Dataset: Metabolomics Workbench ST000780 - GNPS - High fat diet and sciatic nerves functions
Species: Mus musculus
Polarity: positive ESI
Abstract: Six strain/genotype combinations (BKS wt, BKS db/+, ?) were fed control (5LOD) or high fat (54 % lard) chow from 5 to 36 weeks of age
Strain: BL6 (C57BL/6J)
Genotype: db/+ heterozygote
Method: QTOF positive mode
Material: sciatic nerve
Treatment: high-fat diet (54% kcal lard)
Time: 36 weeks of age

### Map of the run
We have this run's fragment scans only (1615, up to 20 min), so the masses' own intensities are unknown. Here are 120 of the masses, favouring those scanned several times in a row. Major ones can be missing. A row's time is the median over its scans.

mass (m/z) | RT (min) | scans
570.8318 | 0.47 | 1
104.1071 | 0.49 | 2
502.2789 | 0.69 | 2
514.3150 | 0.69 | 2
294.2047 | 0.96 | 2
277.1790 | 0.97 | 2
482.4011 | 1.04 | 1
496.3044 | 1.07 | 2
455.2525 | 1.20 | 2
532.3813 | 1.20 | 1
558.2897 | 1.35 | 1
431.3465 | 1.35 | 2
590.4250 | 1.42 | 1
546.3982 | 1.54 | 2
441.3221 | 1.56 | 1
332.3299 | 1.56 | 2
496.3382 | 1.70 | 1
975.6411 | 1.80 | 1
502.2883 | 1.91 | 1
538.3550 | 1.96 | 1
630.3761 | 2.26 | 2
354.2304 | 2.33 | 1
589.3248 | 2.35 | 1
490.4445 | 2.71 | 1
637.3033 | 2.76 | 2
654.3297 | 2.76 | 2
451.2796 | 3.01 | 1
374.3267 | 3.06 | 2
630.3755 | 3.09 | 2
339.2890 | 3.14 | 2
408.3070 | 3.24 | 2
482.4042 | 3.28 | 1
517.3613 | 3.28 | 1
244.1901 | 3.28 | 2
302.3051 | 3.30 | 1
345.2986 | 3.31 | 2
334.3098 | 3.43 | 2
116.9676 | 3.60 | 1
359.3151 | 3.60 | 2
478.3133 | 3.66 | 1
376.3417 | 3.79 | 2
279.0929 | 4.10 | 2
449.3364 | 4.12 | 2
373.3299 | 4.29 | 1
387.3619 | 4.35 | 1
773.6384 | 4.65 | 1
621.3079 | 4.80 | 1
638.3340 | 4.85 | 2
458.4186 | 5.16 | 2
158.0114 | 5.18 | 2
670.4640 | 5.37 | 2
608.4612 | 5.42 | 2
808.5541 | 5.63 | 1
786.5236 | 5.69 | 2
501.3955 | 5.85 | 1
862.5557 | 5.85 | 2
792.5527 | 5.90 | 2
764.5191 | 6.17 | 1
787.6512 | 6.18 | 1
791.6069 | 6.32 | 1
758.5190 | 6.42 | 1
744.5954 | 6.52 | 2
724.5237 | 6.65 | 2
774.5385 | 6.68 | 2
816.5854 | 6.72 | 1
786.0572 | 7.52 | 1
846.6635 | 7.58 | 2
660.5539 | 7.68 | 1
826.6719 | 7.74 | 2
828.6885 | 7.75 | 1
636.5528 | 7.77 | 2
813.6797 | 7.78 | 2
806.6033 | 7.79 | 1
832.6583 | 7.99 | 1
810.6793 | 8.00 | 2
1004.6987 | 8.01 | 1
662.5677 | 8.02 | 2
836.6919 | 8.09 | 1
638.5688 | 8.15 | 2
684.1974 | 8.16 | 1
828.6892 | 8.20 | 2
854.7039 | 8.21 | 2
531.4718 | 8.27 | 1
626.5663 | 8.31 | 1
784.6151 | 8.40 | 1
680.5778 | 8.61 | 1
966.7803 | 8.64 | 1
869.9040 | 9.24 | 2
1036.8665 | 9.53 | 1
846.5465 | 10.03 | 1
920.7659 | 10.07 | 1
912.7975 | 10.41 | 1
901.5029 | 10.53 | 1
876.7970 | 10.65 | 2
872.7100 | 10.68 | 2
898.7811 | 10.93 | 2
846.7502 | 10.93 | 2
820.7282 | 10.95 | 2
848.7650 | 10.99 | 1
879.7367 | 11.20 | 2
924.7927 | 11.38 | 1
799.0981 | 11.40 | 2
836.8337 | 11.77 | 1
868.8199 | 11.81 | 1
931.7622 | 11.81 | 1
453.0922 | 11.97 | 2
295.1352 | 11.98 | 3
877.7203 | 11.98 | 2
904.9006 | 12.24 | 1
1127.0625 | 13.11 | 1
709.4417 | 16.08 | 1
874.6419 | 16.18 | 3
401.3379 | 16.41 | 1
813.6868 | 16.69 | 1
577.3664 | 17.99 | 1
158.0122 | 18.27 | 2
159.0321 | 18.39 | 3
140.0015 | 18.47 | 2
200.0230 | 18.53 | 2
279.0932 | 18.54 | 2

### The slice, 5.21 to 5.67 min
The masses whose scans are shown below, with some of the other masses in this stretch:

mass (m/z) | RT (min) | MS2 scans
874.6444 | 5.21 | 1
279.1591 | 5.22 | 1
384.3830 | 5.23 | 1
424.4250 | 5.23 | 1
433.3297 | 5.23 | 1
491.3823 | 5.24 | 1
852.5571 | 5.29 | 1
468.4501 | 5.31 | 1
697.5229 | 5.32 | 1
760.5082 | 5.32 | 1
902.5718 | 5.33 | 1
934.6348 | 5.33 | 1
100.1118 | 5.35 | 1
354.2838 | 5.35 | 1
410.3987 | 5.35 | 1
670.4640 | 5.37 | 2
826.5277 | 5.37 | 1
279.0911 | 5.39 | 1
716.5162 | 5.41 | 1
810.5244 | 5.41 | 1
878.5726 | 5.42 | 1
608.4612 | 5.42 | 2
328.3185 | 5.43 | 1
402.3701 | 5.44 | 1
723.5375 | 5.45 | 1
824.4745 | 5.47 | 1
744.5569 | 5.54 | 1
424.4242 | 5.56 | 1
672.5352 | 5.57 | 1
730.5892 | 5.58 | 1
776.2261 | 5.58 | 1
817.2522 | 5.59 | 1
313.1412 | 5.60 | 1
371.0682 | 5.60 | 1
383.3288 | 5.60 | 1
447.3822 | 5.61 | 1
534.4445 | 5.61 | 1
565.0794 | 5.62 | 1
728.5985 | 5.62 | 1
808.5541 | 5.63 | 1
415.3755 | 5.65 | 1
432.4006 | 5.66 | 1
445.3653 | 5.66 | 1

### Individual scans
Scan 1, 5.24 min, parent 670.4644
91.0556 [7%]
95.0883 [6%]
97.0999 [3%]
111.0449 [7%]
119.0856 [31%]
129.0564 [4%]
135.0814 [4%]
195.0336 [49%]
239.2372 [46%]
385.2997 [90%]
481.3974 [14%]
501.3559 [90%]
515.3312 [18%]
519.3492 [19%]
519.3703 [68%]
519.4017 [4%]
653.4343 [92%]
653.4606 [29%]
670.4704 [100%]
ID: Ion formula probably C40H64NO7+. Confidence 0.62.
Assigned peaks: 111.0449 C6H7O2+; 119.0856 C9H11+; 239.2372 C16H31O+; 385.2997 C25H39NO2+•; 501.3559 C31H49O5+; 519.3703 C31H51O6+; 653.4606 C40H63NO6+•; 670.4704 C40H64NO7+ precursor

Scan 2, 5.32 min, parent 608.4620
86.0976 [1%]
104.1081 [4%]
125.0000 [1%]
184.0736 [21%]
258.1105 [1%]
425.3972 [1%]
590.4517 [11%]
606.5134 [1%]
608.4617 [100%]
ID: LPC 24:0, C32H66NO7P, [M+H]+; lysophosphatidylcholine by its class-specific fragments.
Assigned peaks: 104.1081 C5H14NO+; 184.0736 C5H15NO4P+; 425.3972 C27H53O3+; 590.4517 C32H65NO6P+; 608.4617 C32H67NO7P+ precursor

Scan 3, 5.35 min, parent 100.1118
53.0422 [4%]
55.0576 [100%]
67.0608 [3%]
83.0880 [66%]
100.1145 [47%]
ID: Ion formula C6H14N+; adduct and structure open.

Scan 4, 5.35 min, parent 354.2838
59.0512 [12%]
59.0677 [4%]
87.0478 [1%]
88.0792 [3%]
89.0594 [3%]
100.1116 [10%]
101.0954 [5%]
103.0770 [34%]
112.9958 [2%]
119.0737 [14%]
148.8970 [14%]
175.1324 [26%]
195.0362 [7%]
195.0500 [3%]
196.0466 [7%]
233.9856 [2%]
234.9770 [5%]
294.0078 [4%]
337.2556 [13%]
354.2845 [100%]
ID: Ion formula probably C17H40NO6+. A better scan would help confirm this.

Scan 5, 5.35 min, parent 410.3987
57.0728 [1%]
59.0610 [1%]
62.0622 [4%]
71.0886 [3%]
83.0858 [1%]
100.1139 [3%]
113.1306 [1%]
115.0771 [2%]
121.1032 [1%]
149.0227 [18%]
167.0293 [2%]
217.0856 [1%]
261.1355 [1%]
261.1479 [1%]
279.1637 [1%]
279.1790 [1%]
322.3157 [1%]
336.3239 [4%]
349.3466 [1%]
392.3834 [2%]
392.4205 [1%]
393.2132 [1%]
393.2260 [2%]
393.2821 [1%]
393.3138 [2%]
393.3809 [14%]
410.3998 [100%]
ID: Ion formula probably C26H52NO2+.

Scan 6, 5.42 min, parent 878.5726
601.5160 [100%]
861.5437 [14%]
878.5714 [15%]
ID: Ion C45H85NO13P+, likely [M+NH4]+ of C45H81O13P; structure open. Confidence 0.95. Class: Glycerophospholipids.
Assigned peaks: 861.5437 C45H82O13P+; 878.5714 C45H85NO13P+ precursor

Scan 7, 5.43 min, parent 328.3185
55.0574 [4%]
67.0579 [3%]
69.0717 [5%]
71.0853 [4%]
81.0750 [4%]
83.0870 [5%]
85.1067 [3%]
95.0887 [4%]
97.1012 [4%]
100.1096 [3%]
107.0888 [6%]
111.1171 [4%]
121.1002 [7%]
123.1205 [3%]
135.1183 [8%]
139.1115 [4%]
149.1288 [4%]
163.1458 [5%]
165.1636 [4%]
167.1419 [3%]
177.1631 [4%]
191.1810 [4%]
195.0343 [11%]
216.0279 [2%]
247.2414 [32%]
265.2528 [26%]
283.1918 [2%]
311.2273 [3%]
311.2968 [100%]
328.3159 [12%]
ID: Likely the lipid FA 18:1 ethyl ester (C20H38O2, [M+NH4]+). Confidence 0.71.
Assigned peaks: 71.0853 C5H11+; 97.1012 C7H13+; 111.1171 C8H15+; 121.1002 C9H13+; 247.2414 C18H31+; 265.2528 C18H33O+; 311.2968 C20H39O2+

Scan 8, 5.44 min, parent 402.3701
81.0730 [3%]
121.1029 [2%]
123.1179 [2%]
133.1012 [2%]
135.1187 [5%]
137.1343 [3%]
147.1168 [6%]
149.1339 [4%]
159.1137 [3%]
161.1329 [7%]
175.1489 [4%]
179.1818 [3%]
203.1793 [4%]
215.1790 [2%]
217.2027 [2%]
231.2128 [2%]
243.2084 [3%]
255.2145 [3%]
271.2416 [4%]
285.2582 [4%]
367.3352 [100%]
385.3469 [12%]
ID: Ion formula C27H48NO+; adduct and structure open. Confidence 1.00.
Assigned peaks: 147.1168 C11H15+; 161.1329 C12H17+; 175.1489 C13H19+; 367.3352 C27H43+; 385.3469 C27H45O+

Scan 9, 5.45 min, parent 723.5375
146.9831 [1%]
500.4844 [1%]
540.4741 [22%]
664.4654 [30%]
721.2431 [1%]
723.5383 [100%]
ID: Ion C39H77N2NaO6P+, likely [M+Na]+ of C39H77N2O6P; structure open. Confidence 0.97. Class: Sphingolipids.
Assigned peaks: 664.4654 C36H68NNaO6P+; 723.5383 C39H77N2NaO6P+ precursor

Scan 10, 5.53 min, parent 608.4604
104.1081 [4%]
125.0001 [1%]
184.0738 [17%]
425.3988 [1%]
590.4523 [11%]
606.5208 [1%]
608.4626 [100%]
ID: Level 3: LPC 24:0 | C32H66NO7P | [M+H]+.
Assigned peaks: 104.1081 C5H14NO+; 184.0738 C5H15NO4P+; 425.3988 C27H53O3+; 590.4523 C32H65NO6P+; 608.4626 C32H67NO7P+ precursor

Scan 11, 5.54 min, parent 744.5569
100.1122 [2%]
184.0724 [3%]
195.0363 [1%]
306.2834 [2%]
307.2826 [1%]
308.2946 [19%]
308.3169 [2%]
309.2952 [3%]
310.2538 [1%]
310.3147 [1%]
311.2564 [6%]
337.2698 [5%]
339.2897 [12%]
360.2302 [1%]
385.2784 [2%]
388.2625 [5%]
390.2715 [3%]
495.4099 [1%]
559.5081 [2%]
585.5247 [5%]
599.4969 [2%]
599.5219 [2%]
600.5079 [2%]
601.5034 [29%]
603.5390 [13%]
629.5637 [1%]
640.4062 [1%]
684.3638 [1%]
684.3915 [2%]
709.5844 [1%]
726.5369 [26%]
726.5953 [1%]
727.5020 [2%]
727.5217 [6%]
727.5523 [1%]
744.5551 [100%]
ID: Losses from the precursor: C2H8NO4P to 603.5390. Fragments with one fitting formula: 100.1122 C6H14N+. No formula scored well. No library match.

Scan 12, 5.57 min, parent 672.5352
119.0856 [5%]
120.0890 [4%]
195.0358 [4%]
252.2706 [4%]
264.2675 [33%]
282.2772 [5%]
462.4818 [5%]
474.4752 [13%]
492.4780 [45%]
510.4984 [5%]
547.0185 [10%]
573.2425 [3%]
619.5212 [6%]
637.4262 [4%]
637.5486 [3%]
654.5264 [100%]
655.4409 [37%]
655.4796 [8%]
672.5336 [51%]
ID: hexosylceramide; HexCer 18:1;O2/14:0; C38H73NO8; [M+H]+.
Assigned peaks: 119.0856 C9H11+; 252.2706 C17H34N+; 264.2675 C18H34N+; 492.4780 C32H62NO2+; 654.5264 C38H72NO7+; 672.5336 C38H74NO8+ precursor

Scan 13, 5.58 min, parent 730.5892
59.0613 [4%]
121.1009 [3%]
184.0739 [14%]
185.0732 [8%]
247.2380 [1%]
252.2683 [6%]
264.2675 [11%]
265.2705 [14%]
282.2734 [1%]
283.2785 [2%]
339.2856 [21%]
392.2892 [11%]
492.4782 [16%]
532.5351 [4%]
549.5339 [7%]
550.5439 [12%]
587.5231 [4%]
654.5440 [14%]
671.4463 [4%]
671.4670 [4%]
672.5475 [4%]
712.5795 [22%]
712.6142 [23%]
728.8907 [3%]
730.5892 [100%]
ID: Losses from the precursor: H2O to 712.5795. Fragments with one fitting formula: 121.1009 C9H13+, 59.0613 C2H7N2+. No formula scored well. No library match.

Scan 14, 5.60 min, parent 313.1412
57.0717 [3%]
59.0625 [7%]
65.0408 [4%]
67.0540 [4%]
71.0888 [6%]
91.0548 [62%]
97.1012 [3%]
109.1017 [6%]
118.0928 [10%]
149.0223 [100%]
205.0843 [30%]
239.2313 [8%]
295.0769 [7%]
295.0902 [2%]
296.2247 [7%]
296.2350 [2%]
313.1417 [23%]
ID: Fragments with one fitting formula: 109.1017 C8H13+, 91.0548 C7H7+. No formula scored well. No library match.

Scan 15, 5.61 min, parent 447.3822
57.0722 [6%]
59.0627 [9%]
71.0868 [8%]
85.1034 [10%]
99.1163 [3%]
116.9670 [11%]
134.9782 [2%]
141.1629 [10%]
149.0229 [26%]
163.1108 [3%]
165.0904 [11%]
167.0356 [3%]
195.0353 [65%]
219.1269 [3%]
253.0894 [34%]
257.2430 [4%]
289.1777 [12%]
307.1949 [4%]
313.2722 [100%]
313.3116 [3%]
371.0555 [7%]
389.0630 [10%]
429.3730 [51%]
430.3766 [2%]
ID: Ion formula probably C29H51O3+. Confidence 0.62.
Ranked candidates for C29H50O3 [M+H]+: Tocopherylquinone, CC1=C(C)C(=O)C(CCC(C)(O)CCCC(C)CCCC(C)CCCC(C)C)=C(C)C1=O: 48%; none of these: 52%
Assigned peaks: 71.0868 C5H11+; 141.1629 C10H21+; 165.0904 C10H13O2+; 313.2722 C19H37O3+; 429.3730 C29H49O2+

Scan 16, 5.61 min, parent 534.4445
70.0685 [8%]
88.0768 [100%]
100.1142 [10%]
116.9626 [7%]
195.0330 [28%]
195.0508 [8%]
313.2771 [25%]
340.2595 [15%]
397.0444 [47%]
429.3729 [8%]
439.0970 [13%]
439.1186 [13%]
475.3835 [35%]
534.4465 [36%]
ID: Ion formula probably C33H60NO4+. A better scan would help confirm this.

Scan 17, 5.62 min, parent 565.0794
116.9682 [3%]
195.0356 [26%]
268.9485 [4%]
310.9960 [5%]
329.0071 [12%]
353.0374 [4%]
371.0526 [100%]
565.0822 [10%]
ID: Formula candidates: C16H27N2O16P2+, score 0.16. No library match.

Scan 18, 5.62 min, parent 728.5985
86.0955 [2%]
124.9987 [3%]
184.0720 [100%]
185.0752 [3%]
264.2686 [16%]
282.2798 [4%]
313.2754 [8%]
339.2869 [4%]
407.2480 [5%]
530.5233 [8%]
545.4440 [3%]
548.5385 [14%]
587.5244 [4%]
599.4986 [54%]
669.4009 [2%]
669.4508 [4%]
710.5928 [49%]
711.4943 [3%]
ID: Losses from the precursor: H2O to 710.5928, C6H12O6 to 548.5385. No formula scored well. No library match.

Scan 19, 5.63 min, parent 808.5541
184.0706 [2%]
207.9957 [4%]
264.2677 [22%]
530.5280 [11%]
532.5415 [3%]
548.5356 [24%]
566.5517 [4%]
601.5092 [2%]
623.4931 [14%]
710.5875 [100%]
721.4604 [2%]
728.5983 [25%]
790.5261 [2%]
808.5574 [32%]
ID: Ion formula probably C42H82NO11S+. This ion alone may not settle the call.

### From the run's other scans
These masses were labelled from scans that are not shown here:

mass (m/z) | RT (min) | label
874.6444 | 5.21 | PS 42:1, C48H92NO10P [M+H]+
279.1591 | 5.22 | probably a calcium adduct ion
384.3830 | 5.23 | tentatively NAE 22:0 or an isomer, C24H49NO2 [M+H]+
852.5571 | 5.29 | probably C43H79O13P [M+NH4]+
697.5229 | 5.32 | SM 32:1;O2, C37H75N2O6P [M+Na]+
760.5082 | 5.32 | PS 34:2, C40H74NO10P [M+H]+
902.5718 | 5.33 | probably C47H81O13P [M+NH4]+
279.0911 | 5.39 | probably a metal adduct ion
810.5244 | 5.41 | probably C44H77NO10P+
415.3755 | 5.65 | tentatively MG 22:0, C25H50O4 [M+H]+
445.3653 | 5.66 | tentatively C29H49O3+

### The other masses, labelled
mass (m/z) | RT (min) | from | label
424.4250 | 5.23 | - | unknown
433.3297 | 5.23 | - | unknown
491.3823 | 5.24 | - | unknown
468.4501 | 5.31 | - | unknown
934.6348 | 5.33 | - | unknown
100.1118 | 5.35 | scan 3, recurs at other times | probably C6H14N+ (perhaps background, or a peak's tail)
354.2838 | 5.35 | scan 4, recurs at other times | tentatively C17H40NO6+ (perhaps background, or a peak's tail)
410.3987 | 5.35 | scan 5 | tentatively C26H52NO2+
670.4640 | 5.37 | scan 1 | tentatively C40H64NO7+
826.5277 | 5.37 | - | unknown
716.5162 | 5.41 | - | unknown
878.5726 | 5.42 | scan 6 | probably C45H81O13P [M+NH4]+
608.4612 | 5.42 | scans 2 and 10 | LPC 24:0, C32H66NO7P [M+H]+
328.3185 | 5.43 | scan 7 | likely FA 18:1 ethyl ester, C20H38O2 [M+NH4]+
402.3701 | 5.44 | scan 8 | C27H48NO+
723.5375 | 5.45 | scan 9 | probably C39H77N2O6P [M+Na]+
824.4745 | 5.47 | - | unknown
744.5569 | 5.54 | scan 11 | unknown
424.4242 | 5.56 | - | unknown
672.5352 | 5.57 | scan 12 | HexCer 18:1;O2/14:0, C38H73NO8 [M+H]+
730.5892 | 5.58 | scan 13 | unknown
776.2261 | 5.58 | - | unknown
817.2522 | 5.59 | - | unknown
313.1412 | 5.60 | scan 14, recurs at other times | unknown (perhaps background, or a peak's tail)
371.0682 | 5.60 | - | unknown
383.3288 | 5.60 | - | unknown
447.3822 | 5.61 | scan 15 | tentatively C29H51O3+
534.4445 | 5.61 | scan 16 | tentatively C33H60NO4+
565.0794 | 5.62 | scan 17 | unknown
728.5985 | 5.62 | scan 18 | unknown
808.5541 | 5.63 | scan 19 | tentatively C42H82NO11S+
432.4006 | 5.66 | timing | probably [M+NH4]+ of the molecule that gives 415.3755 (tentatively MG 22:0)

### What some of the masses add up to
- At 5.65 min, 2 masses probably come from one molecule, tentatively MG 22:0 (C25H50O4): 415.3755 [M+H]+ and 432.4006 [M+NH4]+.